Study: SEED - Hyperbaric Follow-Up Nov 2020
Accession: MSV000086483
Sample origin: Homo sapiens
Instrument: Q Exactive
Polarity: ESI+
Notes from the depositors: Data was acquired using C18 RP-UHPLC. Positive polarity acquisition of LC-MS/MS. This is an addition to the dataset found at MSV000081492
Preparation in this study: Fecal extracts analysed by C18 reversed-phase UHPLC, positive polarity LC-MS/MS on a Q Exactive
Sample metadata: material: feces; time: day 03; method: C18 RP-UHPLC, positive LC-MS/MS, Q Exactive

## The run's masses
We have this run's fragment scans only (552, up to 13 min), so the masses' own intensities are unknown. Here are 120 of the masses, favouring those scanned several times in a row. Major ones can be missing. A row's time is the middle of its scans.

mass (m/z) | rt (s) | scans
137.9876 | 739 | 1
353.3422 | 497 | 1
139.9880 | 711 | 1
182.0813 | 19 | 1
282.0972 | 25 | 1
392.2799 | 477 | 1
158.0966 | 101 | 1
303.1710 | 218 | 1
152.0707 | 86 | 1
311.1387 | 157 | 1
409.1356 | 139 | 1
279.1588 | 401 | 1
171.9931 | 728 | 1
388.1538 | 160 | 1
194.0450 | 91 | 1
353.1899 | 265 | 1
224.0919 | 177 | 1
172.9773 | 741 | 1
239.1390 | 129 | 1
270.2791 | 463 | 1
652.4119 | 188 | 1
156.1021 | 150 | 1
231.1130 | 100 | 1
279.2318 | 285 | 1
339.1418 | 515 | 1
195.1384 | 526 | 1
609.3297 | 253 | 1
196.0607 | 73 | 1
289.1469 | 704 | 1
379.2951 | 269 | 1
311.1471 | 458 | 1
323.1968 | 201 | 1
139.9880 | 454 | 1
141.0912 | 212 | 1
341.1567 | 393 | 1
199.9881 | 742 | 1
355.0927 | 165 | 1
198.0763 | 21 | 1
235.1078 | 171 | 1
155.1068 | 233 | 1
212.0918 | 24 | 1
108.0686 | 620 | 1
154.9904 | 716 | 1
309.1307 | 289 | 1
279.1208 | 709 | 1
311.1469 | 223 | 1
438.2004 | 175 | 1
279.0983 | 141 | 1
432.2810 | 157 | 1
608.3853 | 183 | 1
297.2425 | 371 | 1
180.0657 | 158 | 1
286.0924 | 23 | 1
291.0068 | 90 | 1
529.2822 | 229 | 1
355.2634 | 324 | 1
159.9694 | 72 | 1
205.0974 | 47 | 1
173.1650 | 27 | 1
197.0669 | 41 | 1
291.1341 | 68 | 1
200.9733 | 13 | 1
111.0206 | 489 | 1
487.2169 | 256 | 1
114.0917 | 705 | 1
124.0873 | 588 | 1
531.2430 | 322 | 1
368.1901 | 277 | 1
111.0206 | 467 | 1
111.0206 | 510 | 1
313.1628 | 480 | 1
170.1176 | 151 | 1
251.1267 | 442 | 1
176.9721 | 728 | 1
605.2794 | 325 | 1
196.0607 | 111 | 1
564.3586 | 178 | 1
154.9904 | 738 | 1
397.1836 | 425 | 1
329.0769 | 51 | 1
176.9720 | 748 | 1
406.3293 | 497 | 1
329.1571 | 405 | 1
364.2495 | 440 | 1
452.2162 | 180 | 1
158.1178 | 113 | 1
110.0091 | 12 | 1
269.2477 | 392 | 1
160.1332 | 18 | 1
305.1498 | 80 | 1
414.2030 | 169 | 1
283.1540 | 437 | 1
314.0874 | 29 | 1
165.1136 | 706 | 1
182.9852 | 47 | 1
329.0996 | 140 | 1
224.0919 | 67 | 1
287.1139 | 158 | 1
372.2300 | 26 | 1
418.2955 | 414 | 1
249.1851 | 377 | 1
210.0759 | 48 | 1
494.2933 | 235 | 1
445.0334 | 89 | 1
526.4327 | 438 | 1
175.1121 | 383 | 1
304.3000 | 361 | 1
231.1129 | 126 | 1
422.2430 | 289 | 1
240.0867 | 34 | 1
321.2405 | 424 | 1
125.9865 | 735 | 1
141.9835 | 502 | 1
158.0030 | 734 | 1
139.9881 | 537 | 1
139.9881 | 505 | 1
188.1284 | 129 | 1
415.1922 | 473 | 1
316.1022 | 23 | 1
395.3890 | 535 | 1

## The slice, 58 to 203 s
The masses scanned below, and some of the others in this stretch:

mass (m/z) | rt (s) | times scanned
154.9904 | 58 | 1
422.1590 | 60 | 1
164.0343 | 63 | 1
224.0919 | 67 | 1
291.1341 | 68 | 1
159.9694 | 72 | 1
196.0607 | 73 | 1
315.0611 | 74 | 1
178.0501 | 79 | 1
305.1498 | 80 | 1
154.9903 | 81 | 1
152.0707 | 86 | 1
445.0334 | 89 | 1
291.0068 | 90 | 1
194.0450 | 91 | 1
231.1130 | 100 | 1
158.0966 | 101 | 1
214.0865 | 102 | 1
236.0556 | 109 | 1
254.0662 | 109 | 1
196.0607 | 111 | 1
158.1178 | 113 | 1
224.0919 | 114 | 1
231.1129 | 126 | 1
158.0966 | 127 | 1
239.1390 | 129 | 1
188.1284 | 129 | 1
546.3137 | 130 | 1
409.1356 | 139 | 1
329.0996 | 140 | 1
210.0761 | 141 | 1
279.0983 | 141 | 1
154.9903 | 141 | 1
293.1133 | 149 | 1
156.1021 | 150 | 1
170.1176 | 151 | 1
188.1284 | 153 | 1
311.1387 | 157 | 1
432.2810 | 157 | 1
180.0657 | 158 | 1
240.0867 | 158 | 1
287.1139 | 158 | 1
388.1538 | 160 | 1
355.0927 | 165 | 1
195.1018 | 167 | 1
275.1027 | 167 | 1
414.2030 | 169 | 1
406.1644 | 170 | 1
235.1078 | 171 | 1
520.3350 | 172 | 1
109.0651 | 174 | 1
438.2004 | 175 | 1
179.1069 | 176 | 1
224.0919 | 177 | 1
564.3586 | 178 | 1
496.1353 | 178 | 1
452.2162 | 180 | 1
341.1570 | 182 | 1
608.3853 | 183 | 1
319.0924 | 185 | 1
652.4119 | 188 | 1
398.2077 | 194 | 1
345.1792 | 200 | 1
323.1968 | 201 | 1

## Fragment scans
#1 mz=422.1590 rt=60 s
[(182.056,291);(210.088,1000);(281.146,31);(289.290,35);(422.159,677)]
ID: Ion formula probably C19H25ClN5O4+.
Structure candidates for C19H24ClN5O4 [M+H]+, most likely first:
O=c1n(CCCN2CCN(c3ccc(O)c(Cl)c3)CC2)nc2n1C=CC(O)C2O: 35%
other: 65%
Assigned peaks:
182.056 C7H8N3O3+
210.088 C9H12N3O3+
422.159 C19H25ClN5O4+ precursor

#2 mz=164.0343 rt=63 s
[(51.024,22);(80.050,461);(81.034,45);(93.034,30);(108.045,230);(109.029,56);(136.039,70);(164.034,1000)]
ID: The ion is C8H6NO3+.
Structure candidates for C8H5NO3 [M+H]+, most likely first:
5-(1,3-oxazol-5-yl)furan-2-carbaldehyde, O=Cc1ccc(-c2cnco2)o1: 8%
6-hydroxy-1,3-benzoxazole-2-carbaldehyde, O=Cc1nc2ccc(O)cc2o1: 4%
2-(furan-2-yl)-1,3-oxazole-4-carbaldehyde, O=Cc1coc(-c2ccco2)n1: 3%
other: 85%
Assigned peaks:
51.024 C4H3+ (C4H3NO3 lost)
80.050 C5H6N+ (C3O3 lost)
81.034 C5H5O+ (C3HNO2 lost)
93.034 C6H5O+ (C2HNO2 lost)
108.045 C6H6NO+ (C2O2 lost)
109.029 C6H5O2+ (C2HNO lost)
136.039 C7H6NO2+ (CO lost)
164.034 C8H6NO3+ precursor

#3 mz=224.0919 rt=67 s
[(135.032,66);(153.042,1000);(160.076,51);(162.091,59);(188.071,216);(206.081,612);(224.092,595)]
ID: Likely formula C11H13NO4 ([M+H]+, ion C11H14NO4+). Class: Benzene and substituted derivatives.
Assigned peaks:
153.042 C7H7NO3+•
160.076 C10H10NO+ (CH2O2 + H2O lost)
162.091 C10H12NO+ (CH2O3 lost)
188.071 C11H10NO2+ (2 H2O lost)
206.081 C11H12NO3+ (H2O lost)
224.092 C11H14NO4+ precursor

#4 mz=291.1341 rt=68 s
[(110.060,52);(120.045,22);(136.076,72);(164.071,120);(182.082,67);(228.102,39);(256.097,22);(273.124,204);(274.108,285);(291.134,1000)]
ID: The ion is C15H19N2O4+.
Assigned peaks:
110.060 C6H8NO+ (C9H11NO3 lost)
120.045 C7H6NO+ (C8H13NO3 lost)
136.076 C8H10NO+ (C7H9NO3 lost)
164.071 C9H10NO2+ (C6H9NO2 lost)
182.082 C9H12NO3+ (C6H7NO lost)
228.102 C14H14NO2+ (CH5NO2 lost)
256.097 C15H14NO3+ (H2O + NH3 lost)
273.124 C15H17N2O3+ (H2O lost)
274.108 C15H16NO4+ (NH3 lost)
291.134 C15H19N2O4+ precursor

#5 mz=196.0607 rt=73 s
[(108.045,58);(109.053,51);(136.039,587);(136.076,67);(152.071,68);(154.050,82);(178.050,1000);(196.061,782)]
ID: Likely formula C9H9NO4 ([M+H]+, ion C9H10NO4+).
Assigned peaks:
108.045 C6H6NO+ (C3H4O3 lost)
136.039 C7H6NO2+ (C2H4O2 lost)
152.071 C8H10NO2+ (CO2 lost)
154.050 C7H8NO3+ (C2H2O lost)
178.050 C9H8NO3+ (H2O lost)
196.061 C9H10NO4+ precursor

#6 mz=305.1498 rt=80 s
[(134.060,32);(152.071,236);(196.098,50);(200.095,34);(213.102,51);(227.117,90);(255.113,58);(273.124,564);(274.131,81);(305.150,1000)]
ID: Likely formula C16H20N2O4 ([M+H]+, ion C16H21N2O4+).
Assigned peaks:
134.060 C8H8NO+ (C8H13NO3 lost)
152.071 C8H10NO2+ (C8H11NO2 lost)
196.098 C10H14NO3+ (C6H7NO lost)
213.102 C13H13N2O+ (C3H8O3 lost)
255.113 C15H15N2O2+
273.124 C15H17N2O3+ (CH4O lost)
274.131 C15H18N2O3+•
305.150 C16H21N2O4+ precursor

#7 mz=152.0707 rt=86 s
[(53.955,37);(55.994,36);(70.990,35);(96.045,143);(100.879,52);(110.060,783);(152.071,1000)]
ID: Likely formula C8H9NO2 ([M+H]+, ion C8H10NO2+).
Structure candidates for C8H9NO2 [M+H]+, most likely first:
Acetaminophen, CC(=O)Nc1ccc(O)cc1: 18%
other: 82%
Assigned peaks:
96.045 C5H6NO+ (C3H4O lost)
110.060 C6H8NO+ (C2H2O lost)
152.071 C8H10NO2+ precursor

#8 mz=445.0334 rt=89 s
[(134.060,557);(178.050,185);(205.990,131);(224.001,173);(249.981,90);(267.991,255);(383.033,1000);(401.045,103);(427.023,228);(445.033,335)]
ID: Losses from the precursor: H2O to 427.023, CO2 to 401.045.

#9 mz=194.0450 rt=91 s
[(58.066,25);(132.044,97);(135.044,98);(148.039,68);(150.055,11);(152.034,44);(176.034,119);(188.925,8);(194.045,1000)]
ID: [M+H]+ of C9H7NO4; best candidate, uncertain: 5,6-Dihydroxy-1H-indole-2-carboxylic acid, O=C(O)c1cc2cc(O)c(O)cc2[nH]1.
Structure candidates for C9H7NO4 [M+H]+, most likely first:
5,6-Dihydroxy-1H-indole-2-carboxylic acid, O=C(O)c1cc2cc(O)c(O)cc2[nH]1: 60%
other: 40%
Assigned peaks:
132.044 C8H6NO+ (CH2O3 lost)
135.044 C8H7O2+ (CHNO2 lost)
148.039 C8H6NO2+ (CH2O2 lost)
150.055 C8H8NO2+ (CO2 lost)
152.034 C7H6NO3+ (C2H2O lost)
176.034 C9H6NO3+ (H2O lost)
194.045 C9H8NO4+ precursor

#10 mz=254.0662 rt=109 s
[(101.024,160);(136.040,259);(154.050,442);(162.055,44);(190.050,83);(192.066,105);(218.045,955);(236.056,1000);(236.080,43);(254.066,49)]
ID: Likely formula C11H11NO6 ([M+H]+, ion C11H12NO6+).
Structure candidates for C11H11NO6 [M+H]+, most likely first:
5-(3-carboxypropanoylamino)-2-hydroxybenzoic acid, O=C(O)CCC(=O)Nc1ccc(O)c(C(=O)O)c1: 49%
4-(3-carboxypropanoylamino)-2-hydroxybenzoic acid, O=C(O)CCC(=O)Nc1ccc(C(=O)O)c(O)c1: 12%
other: 39%
Assigned peaks:
101.024 C4H5O3+ (C7H7NO3 lost)
136.040 C7H6NO2+ (C4H6O4 lost)
154.050 C7H8NO3+ (C4H4O3 lost)
162.055 C9H8NO2+ (C2H4O4 lost)
190.050 C10H8NO3+ (CH2O2 + H2O lost)
192.066 C10H10NO3+ (CH2O3 lost)
218.045 C11H8NO4+ (2 H2O lost)
236.056 C11H10NO5+ (H2O lost)
254.066 C11H12NO6+ precursor

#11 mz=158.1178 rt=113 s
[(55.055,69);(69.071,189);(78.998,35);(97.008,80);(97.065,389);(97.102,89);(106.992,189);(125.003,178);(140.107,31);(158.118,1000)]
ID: The ion is C8H16NO2+. This ion alone may not settle the call.
Assigned peaks:
55.055 C4H7+ (C4H9NO2 lost)
69.071 C5H9+ (C3H7NO2 lost)
97.065 C6H9O+ (C2H7NO lost)
97.102 C7H13+ (CH3NO2 lost)
158.118 C8H16NO2+ precursor

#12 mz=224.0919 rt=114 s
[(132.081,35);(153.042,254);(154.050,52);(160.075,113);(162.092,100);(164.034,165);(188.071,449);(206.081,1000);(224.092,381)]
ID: Likely formula C11H13NO4 ([M+H]+, ion C11H14NO4+). Class: Benzene and substituted derivatives.
Assigned peaks:
153.042 C7H7NO3+•
154.050 C7H8NO3+ (C4H6O lost)
160.075 C10H10NO+ (CH2O2 + H2O lost)
162.092 C10H12NO+ (CH2O3 lost)
164.034 C8H6NO3+ (C3H8O lost)
188.071 C11H10NO2+ (2 H2O lost)
206.081 C11H12NO3+ (H2O lost)
224.092 C11H14NO4+ precursor

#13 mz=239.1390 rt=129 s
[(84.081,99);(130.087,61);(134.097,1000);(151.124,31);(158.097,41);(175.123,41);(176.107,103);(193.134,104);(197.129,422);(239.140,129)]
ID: Likely formula C12H18N2O3 ([M+H]+, ion C12H19N2O3+). Class: Carboxylic acids and derivatives.
Structure candidates for C12H18N2O3 [M+H]+, most likely first:
CC(=O)NC(CCCCn1cccc1)C(=O)O (in silico): 13%
CC(=O)c1cccn1CCCCC(N)C(=O)O (in silico): 6%
other: 81%
Assigned peaks:
84.081 C5H10N+ (C7H9NO3 lost)
130.087 C6H12NO2+ (C6H7NO lost)
134.097 C9H12N+ (C3H7NO3 lost)
158.097 C11H12N+
175.123 C11H15N2+ (CH2O2 + H2O lost)
176.107 C11H14NO+ (CH5NO2 lost)
193.134 C11H17N2O+ (CH2O2 lost)
197.129 C10H17N2O2+ (C2H2O lost)
239.140 C12H19N2O3+ precursor

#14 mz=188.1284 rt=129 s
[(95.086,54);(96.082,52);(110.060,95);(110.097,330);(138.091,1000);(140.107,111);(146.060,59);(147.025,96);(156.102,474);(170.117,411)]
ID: Likely formula C9H17NO3 ([M+H]+, ion C9H18NO3+).
Assigned peaks:
95.086 C7H11+ (C2H7NO3 lost)
96.082 C6H10N+ (C3H8O3 lost)
110.060 C6H8NO+
110.097 C7H12N+ (C2H6O3 lost)
138.091 C8H12NO+
140.107 C8H14NO+ (CH4O2 lost)
156.102 C8H14NO2+ (CH4O lost)
170.117 C9H16NO2+ (H2O lost)

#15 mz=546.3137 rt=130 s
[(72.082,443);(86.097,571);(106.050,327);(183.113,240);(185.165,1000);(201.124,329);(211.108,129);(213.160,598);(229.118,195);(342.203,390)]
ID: Likely formula C24H43N5O9 ([M+H]+, ion C24H44N5O9+).
Assigned peaks:
72.082 C4H10N+
86.097 C5H12N+
106.050 C3H8NO3+
183.113 C9H15N2O2+
185.165 C10H21N2O+
201.124 C9H17N2O3+
211.108 C10H15N2O3+
213.160 C11H21N2O2+
229.118 C10H17N2O4+
342.203 C16H28N3O5+

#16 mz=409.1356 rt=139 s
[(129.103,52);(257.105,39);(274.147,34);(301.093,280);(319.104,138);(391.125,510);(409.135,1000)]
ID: Ion C17H21N4O8+; neutral C17H20N4O8, RDBE 10; structure open.
Assigned peaks:
129.103 C6H13N2O+
257.105 C13H13N4O2+ (C4H8O6 lost)
301.093 C13H17O8+ (C4H4N4 lost)
319.104 C14H15N4O5+ (C3H6O3 lost)
391.125 C17H19N4O7+ (H2O lost)
409.135 C17H21N4O8+ precursor

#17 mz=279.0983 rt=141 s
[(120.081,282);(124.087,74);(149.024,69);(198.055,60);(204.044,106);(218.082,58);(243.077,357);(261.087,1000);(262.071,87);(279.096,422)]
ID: The ion is C13H15N2O5+.
Assigned peaks:
120.081 C8H10N+ (C5H5NO5 lost)
149.024 C8H5O3+ (C5H10N2O2 lost)
198.055 C12H8NO2+
218.082 C12H12NO3+ (CH3NO2 lost)
243.077 C13H11N2O3+ (2 H2O lost)
261.087 C13H13N2O4+ (H2O lost)
262.071 C13H12NO5+ (NH3 lost)
279.096 C13H15N2O5+ precursor

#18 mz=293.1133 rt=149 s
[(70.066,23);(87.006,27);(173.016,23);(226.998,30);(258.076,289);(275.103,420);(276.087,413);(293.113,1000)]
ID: The ion is C14H17N2O5+.
Assigned peaks:
70.066 C4H8N+
258.076 C14H12NO4+ (H2O + NH3 lost)
275.103 C14H15N2O4+ (H2O lost)
276.087 C14H14NO5+ (NH3 lost)
293.113 C14H17N2O5+ precursor

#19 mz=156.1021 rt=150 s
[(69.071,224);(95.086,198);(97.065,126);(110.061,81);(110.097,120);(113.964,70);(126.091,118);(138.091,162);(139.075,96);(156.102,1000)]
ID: The ion is C8H14NO2+.
Assigned peaks:
69.071 C5H9+ (C3H5NO2 lost)
95.086 C7H11+ (CH3NO2 lost)
97.065 C6H9O+ (C2H5NO lost)
110.061 C6H8NO+ (C2H6O lost)
110.097 C7H12N+ (CH2O2 lost)
126.091 C7H12NO+ (CH2O lost)
138.091 C8H12NO+ (H2O lost)
139.075 C8H11O2+ (NH3 lost)
156.102 C8H14NO2+ precursor

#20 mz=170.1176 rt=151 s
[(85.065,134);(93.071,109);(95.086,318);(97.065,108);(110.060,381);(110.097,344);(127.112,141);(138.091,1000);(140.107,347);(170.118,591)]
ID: The ion is C9H16NO2+.
Assigned peaks:
85.065 C5H9O+ (C4H7NO lost)
93.071 C7H9+ (C2H7NO2 lost)
95.086 C7H11+ (C2H5NO2 lost)
97.065 C6H9O+ (C3H7NO lost)
110.060 C6H8NO+ (C3H8O lost)
110.097 C7H12N+ (C2H4O2 lost)
127.112 C8H15O+ (HNCO lost)
138.091 C8H12NO+ (CH4O lost)
140.107 C8H14NO+ (CH2O lost)
170.118 C9H16NO2+ precursor

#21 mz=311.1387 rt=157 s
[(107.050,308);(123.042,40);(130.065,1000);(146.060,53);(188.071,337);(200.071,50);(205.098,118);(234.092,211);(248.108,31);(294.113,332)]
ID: Tentatively O=C(O)C(Cc1c[nH]c2ccccc12)NCc1ccc(O)cc1 or a related isomer (C18H18N2O3, [M+H]+).
Structure candidates for C18H18N2O3 [M+H]+, most likely first:
O=C(O)C(Cc1c[nH]c2ccccc12)NCc1ccc(O)cc1: 31%
other: 69%
Assigned peaks:
107.050 C7H7O+
130.065 C9H8N+ (C9H11NO3 lost)
146.060 C9H8NO+ (C9H11NO2 lost)
188.071 C11H10NO2+ (C7H9NO lost)
200.071 C12H10NO2+ (C6H9NO lost)
205.098 C11H13N2O2+ (C7H6O lost)
234.092 C16H12NO+ (C2H7NO2 lost)
294.113 C18H16NO3+ (NH3 lost)

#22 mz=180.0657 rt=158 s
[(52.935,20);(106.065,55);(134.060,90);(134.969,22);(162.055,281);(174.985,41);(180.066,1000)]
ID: The ion is C9H10NO3+.
Assigned peaks:
106.065 C7H8N+ (C2H2O3 lost)
134.060 C8H8NO+ (CH2O2 lost)
162.055 C9H8NO2+ (H2O lost)
180.066 C9H10NO3+ precursor

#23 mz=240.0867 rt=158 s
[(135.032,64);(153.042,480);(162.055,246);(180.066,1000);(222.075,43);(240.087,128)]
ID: Likely formula C11H13NO5 ([M+H]+, ion C11H14NO5+). Class: Carboxylic acids and derivatives.
Structure candidates for C11H13NO5 [M+H]+, most likely first:
COC(=O)C(C)Nc1cc(C(=O)O)ccc1O (in silico): 20%
other: 80%
Assigned peaks:
153.042 C7H7NO3+•
162.055 C9H8NO2+ (C2H6O3 lost)
180.066 C9H10NO3+ (C2H4O2 lost)
240.087 C11H14NO5+ precursor

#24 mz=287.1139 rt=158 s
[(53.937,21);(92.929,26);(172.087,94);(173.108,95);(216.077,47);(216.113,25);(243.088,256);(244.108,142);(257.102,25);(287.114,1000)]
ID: [M+H]+ of C14H14N4O3; best candidate, uncertain: 10-(2-hydroxyethyl)-7,8-dimethylbenzo[g]pteridine-2,4-dione, Cc1cc2nc3c(=O)[nH]c(=O)nc-3n(CCO)c2cc1C. Class: Pteridines and derivatives.
Structure candidates for C14H14N4O3 [M+H]+, most likely first:
10-(2-hydroxyethyl)-7,8-dimethylbenzo[g]pteridine-2,4-dione, Cc1cc2nc3c(=O)[nH]c(=O)nc-3n(CCO)c2cc1C: 66%
other: 34%
Assigned peaks:
172.087 C10H10N3+ (C4H5NO3 lost)
173.108 C11H13N2+ (C3H2N2O3 lost)
216.077 C11H10N3O2+ (C3H5NO lost)
243.088 C12H11N4O2+ (C2H4O lost)
244.108 C13H14N3O2+ (HNCO lost)
287.114 C14H15N4O3+ precursor

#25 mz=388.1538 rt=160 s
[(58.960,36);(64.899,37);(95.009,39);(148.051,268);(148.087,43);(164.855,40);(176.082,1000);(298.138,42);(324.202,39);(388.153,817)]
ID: [M+H]+ of C19H22ClN5O2; best candidate, uncertain: 4'-hydroxytrazodone, O=c1n(CCCN2CCN(c3ccc(O)c(Cl)c3)CC2)nc2ccccn12. Class: Diazinanes.
Structure candidates for C19H22ClN5O2 [M+H]+, most likely first:
4'-hydroxytrazodone, O=c1n(CCCN2CCN(c3ccc(O)c(Cl)c3)CC2)nc2ccccn12: 61%
O=c1n(CCC[N+]2([O-])CCN(c3cccc(Cl)c3)CC2)nc2ccccn12: 4%
other: 35%
Assigned peaks:
148.051 C7H6N3O+
148.087 C8H10N3+
176.082 C9H10N3O+
388.153 C19H23ClN5O2+ precursor

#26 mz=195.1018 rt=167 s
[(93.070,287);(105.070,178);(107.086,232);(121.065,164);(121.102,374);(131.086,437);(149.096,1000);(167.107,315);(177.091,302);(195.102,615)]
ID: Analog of Terrecyclic Acid (C=C1C(=O)CC2C3CCC(C(=O)O)C12CC3(C)C); mass difference -54.0470, -C4H6. 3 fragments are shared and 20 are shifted. So [M+H]+ of C11H14O3. Treat the relationship as a lead only.
Assigned peaks:
93.070 C7H9+ (C4H6O3 lost)
105.070 C8H9+ (C3H6O3 lost)
107.086 C8H11+ (C3H4O3 lost)
121.065 C8H9O+ (C3H6O2 lost)
121.102 C9H13+ (C2H2O3 lost)
131.086 C10H11+ (CH2O2 + H2O lost)
149.096 C10H13O+ (CH2O2 lost)
167.107 C10H15O2+ (CO lost)
177.091 C11H13O2+ (H2O lost)
195.102 C11H15O3+ precursor

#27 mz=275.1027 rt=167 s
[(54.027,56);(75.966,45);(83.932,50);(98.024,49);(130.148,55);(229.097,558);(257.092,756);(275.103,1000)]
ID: Likely formula C14H14N2O4 ([M+H]+, ion C14H15N2O4+).
Assigned peaks:
98.024 C4H4NO2+ (C10H11NO2 lost)
229.097 C13H13N2O2+ (CH2O2 lost)
257.092 C14H13N2O3+ (H2O lost)
275.103 C14H15N2O4+ precursor

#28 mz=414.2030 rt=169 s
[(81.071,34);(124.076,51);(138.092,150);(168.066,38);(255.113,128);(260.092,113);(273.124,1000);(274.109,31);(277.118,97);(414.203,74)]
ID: Ranked ion formulas (unconfirmed): C22H28N3O5+ 0.72. If right, neutral C22H27N3O5, [M+H]+. Under C22H28N3O5+: assigned ions: 273.124 C15H17N2O3+, 260.092 C14H14NO4+, 255.113 C15H15N2O2+, 138.092 C8H12NO+, 124.076 C7H10NO+.

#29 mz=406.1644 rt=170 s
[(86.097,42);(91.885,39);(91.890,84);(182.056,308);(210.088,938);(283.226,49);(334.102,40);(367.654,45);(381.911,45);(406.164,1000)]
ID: Ion formula probably C19H25ClN5O3+.
Assigned peaks:
86.097 C5H12N+
182.056 C7H8N3O3+
210.088 C9H12N3O3+ (C10H13ClN2 lost)
406.164 C19H25ClN5O3+ precursor

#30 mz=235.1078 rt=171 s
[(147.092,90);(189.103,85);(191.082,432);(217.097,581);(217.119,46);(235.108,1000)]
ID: Likely formula C12H14N2O3 ([M+H]+, ion C12H15N2O3+).
Structure candidates for C12H14N2O3 [M+H]+, most likely first:
4-(2-hydroxyethyl)-6,7-dimethyl-1H-quinoxaline-2,3-dione, Cc1cc2[nH]c(=O)c(=O)n(CCO)c2cc1C: 23%
other: 77%
Assigned peaks:
147.092 C9H11N2+ (C3H4O3 lost)
189.103 C11H13N2O+ (CH2O2 lost)
191.082 C10H11N2O2+ (C2H4O lost)
217.097 C12H13N2O2+ (H2O lost)
235.108 C12H15N2O3+ precursor

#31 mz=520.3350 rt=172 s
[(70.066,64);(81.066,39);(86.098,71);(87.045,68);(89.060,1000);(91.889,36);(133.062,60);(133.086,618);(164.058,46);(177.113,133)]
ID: undecaethylene glycol, OCCOCCOCCOCCOCCOCCOCCOCCOCCOCCOCCO; C22H46O12, [M+NH4]+. No standard was run. Class: Organooxygen compounds.
Structure candidates for C22H46O12 [M+NH4]+, most likely first:
undecaethylene glycol, OCCOCCOCCOCCOCCOCCOCCOCCOCCOCCOCCO: 94%
other: 6%
Assigned peaks:
87.045 C4H7O2+
89.060 C4H9O2+
133.086 C6H13O3+
177.113 C8H17O4+

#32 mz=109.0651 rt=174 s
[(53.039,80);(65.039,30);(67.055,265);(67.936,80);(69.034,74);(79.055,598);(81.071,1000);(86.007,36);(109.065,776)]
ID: The ion is C7H9O+.
Assigned peaks:
53.039 C4H5+ (C3H4O lost)
67.055 C5H7+ (C2H2O lost)
69.034 C4H5O+ (C3H4 lost)
79.055 C6H7+ (CH2O lost)
81.071 C6H9+ (CO lost)
109.065 C7H9O+ precursor

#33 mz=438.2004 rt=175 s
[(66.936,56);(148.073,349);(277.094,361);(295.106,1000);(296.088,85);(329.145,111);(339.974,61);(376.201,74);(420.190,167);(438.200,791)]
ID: Ion formula probably C22H29N3NaO5+.
Assigned peaks:
148.073 C7H11NNaO+
277.094 C14H15NO5+•
295.106 C15H16N2NaO3+ (C7H13NO2 lost)
376.201 C21H27N3NaO2+ (CH2O3 lost)
420.190 C22H27N3NaO4+ (H2O lost)
438.200 C22H29N3NaO5+ precursor

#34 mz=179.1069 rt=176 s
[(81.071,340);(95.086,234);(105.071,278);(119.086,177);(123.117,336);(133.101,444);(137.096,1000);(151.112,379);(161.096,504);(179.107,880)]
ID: Likely formula C11H14O2 ([M+H]+, ion C11H15O2+). Class: Organooxygen compounds.
Structure candidates for C11H14O2 [M+H]+, most likely first:
3-acetyl-2,4,4-trimethylcyclohexa-2,5-dien-1-one, CC(=O)C1=C(C)C(=O)C=CC1(C)C: 16%
2,6-dimethyl-6-(2-oxopropyl)cyclohexa-2,4-dien-1-one, CC(=O)CC1(C)C=CC=C(C)C1=O: 10%
5-acetyl-4,6,6-trimethylcyclohexa-2,4-dien-1-one, CC(=O)C1=C(C)C=CC(=O)C1(C)C: 7%
other: 67%
Assigned peaks:
81.071 C6H9+ (C5H6O2 lost)
95.086 C7H11+ (C4H4O2 lost)
105.071 C8H9+ (C3H6O2 lost)
119.086 C9H11+ (C2H4O2 lost)
123.117 C9H15+ (C2O2 lost)
133.101 C10H13+ (CH2O2 lost)
137.096 C9H13O+ (C2H2O lost)
151.112 C10H15O+ (CO lost)
161.096 C11H13O+ (H2O lost)
179.107 C11H15O2+ precursor

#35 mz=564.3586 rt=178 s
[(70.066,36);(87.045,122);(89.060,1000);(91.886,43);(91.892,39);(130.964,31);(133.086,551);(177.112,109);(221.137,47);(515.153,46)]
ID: dodecaethylene glycol, OCCOCCOCCOCCOCCOCCOCCOCCOCCOCCOCCOCCO; C24H50O13, [M+NH4]+. No standard was run. Class: Organooxygen compounds.
Structure candidates for C24H50O13 [M+NH4]+, most likely first:
dodecaethylene glycol, OCCOCCOCCOCCOCCOCCOCCOCCOCCOCCOCCOCCO: 96%
other: 4%
Assigned peaks:
87.045 C4H7O2+
89.060 C4H9O2+
133.086 C6H13O3+
177.112 C8H17O4+

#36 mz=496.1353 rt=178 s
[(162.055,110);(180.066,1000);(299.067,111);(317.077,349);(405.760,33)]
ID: Ranked ion formulas (unconfirmed): C24H22N3O9+ 0.33.

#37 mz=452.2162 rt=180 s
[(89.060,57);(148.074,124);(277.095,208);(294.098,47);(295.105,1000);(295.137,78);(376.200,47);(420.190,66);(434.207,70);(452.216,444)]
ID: Small ions: 89.060 C4H9O2+. Ranked ion formulas (unconfirmed): C23H31N3NaO5+ 0.26.

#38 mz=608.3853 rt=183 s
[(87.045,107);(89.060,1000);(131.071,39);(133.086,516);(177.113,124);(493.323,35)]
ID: HO-PEG13-OH, OCCOCCOCCOCCOCCOCCOCCOCCOCCOCCOCCOCCOCCO; C26H54O14, [M+NH4]+. No standard was run. Class: Organooxygen compounds.
Structure candidates for C26H54O14 [M+NH4]+, most likely first:
HO-PEG13-OH, OCCOCCOCCOCCOCCOCCOCCOCCOCCOCCOCCOCCOCCO: 97%
other: 3%
Assigned peaks:
87.045 C4H7O2+
89.060 C4H9O2+
133.086 C6H13O3+
177.113 C8H17O4+

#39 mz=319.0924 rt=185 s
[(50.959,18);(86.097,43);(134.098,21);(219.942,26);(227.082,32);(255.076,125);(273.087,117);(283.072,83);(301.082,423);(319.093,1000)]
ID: Likely formula C15H14N2O6 ([M+H]+, ion C15H15N2O6+).
Assigned peaks:
227.082 C13H11N2O2+ (C2H4O4 lost)
255.076 C14H11N2O3+ (CH2O2 + H2O lost)
273.087 C14H13N2O4+ (CH2O2 lost)
283.072 C15H11N2O4+ (2 H2O lost)
301.082 C15H13N2O5+ (H2O lost)
319.093 C15H15N2O6+ precursor

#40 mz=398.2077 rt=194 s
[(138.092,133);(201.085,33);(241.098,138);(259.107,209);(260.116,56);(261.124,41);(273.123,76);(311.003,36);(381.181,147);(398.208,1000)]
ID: The ion is C22H28N3O4+.
Assigned peaks:
138.092 C8H12NO+
241.098 C14H13N2O2+ (C8H15NO2 lost)
259.107 C14H15N2O3+ (C8H13NO lost)
260.116 C14H16N2O3+•
261.124 C14H17N2O3+ (C8H11NO lost)
273.123 C15H17N2O3+ (C7H11NO lost)
381.181 C22H25N2O4+ (NH3 lost)
398.208 C22H28N3O4+ precursor

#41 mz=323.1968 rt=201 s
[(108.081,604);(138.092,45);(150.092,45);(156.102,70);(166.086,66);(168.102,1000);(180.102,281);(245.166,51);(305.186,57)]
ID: Ion formula probably C17H27N2O4+.
Assigned peaks:
108.081 C7H10N+
138.092 C8H12NO+ (C9H15NO3 lost)
150.092 C9H12NO+ (C8H15NO3 lost)
156.102 C8H14NO2+ (C9H13NO2 lost)
166.086 C9H12NO2+ (C8H15NO2 lost)
168.102 C9H14NO2+ (C8H13NO2 lost)
180.102 C10H14NO2+ (C7H13NO2 lost)
245.166 C15H21N2O+ (C2H6O3 lost)
305.186 C17H25N2O3+ (H2O lost)

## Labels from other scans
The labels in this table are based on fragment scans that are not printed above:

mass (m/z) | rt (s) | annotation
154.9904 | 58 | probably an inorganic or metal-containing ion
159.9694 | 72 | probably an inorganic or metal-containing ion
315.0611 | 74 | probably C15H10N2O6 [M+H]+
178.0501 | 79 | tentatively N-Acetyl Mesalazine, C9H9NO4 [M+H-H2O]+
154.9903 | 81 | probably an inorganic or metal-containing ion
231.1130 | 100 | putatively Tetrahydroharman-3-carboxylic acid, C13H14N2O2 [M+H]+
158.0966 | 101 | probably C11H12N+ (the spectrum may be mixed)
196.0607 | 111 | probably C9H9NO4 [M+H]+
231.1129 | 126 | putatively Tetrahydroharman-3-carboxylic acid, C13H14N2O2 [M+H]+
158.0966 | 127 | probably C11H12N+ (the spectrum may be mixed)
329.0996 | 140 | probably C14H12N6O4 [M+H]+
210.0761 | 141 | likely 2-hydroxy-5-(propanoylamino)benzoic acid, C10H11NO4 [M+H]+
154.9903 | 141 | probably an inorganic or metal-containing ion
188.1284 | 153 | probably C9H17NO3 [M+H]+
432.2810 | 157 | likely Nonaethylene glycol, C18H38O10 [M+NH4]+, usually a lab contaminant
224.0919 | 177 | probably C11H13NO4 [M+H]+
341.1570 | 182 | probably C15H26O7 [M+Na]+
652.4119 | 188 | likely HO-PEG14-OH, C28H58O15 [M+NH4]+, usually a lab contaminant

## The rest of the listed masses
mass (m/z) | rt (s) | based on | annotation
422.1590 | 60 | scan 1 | tentatively C19H25ClN5O4+
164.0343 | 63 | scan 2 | C8H6NO3+
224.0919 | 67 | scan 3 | probably C11H13NO4 [M+H]+
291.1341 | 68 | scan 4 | C15H19N2O4+
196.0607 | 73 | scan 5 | probably C9H9NO4 [M+H]+
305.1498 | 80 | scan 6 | probably C16H20N2O4 [M+H]+
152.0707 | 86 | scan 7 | probably C8H9NO2 [M+H]+
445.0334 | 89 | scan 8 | unassigned
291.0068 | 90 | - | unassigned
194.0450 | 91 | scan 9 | tentatively 5,6-Dihydroxy-1H-indole-2-carboxylic acid, C9H7NO4 [M+H]+
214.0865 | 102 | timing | probably [M+H-NH3]+ of the molecule that gives 231.1130 (putatively Tetrahydroharman-3-carboxylic acid)
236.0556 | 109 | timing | probably [M+H-H2O]+ of the molecule that gives 254.0662 (C11H11NO6)
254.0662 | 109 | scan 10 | probably C11H11NO6 [M+H]+
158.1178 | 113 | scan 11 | probably C8H16NO2+
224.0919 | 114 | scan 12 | probably C11H13NO4 [M+H]+
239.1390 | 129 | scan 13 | probably C12H18N2O3 [M+H]+
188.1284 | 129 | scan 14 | probably C9H17NO3 [M+H]+
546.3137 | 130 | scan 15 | probably C24H43N5O9 [M+H]+
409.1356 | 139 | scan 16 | C17H21N4O8+
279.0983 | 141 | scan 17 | C13H15N2O5+
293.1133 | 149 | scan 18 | C14H17N2O5+
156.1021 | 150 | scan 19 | C8H14NO2+
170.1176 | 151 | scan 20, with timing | probably [M+H-H2O]+ of the molecule that gives 188.1284 (C9H17NO3)
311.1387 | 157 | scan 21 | tentatively O=C(O)C(Cc1c[nH]c2ccccc12)NCc1ccc(O)cc1 or an isomer, C18H18N2O3 [M+H]+
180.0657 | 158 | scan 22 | C9H10NO3+
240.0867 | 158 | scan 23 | probably C11H13NO5 [M+H]+
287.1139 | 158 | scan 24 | tentatively 10-(2-hydroxyethyl)-7,8-dimethylbenzo[g]pteridine-2,4-dione, C14H14N4O3 [M+H]+
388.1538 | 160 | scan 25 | tentatively 4'-hydroxytrazodone, C19H22ClN5O2 [M+H]+
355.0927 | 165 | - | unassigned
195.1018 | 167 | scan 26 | probably C11H14O3 [M+H]+
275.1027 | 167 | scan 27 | probably C14H14N2O4 [M+H]+
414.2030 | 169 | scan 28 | unassigned
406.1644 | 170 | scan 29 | tentatively C19H25ClN5O3+
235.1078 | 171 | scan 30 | probably C12H14N2O3 [M+H]+
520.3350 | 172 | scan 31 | undecaethylene glycol, C22H46O12 [M+NH4]+, usually a lab contaminant
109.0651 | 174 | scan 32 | C7H9O+
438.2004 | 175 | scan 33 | tentatively C22H29N3NaO5+
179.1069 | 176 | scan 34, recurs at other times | probably C11H14O2 [M+H]+ (perhaps background, or a peak's tail)
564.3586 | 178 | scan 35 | dodecaethylene glycol, C24H50O13 [M+NH4]+, usually a lab contaminant
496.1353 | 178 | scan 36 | unassigned
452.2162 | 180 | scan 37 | unassigned
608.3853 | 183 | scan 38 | HO-PEG13-OH, C26H54O14 [M+NH4]+, usually a lab contaminant
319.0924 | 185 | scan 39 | probably C15H14N2O6 [M+H]+
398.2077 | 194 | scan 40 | C22H28N3O4+
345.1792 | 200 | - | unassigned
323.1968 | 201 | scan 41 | tentatively C17H27N2O4+

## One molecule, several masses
- At 100 s, 2 masses probably come from one molecule, putatively Tetrahydroharman-3-carboxylic acid (C13H14N2O2): 231.1130 [M+H]+ and 214.0865 [M+H-NH3]+.
- At 109 s, 2 masses probably come from one molecule, C11H11NO6: 254.0662 [M+H]+ and 236.0556 [M+H-H2O]+.
- At 153 s, 2 masses probably come from one molecule, C9H17NO3: 188.1284 [M+H]+ and 170.1176 [M+H-H2O]+.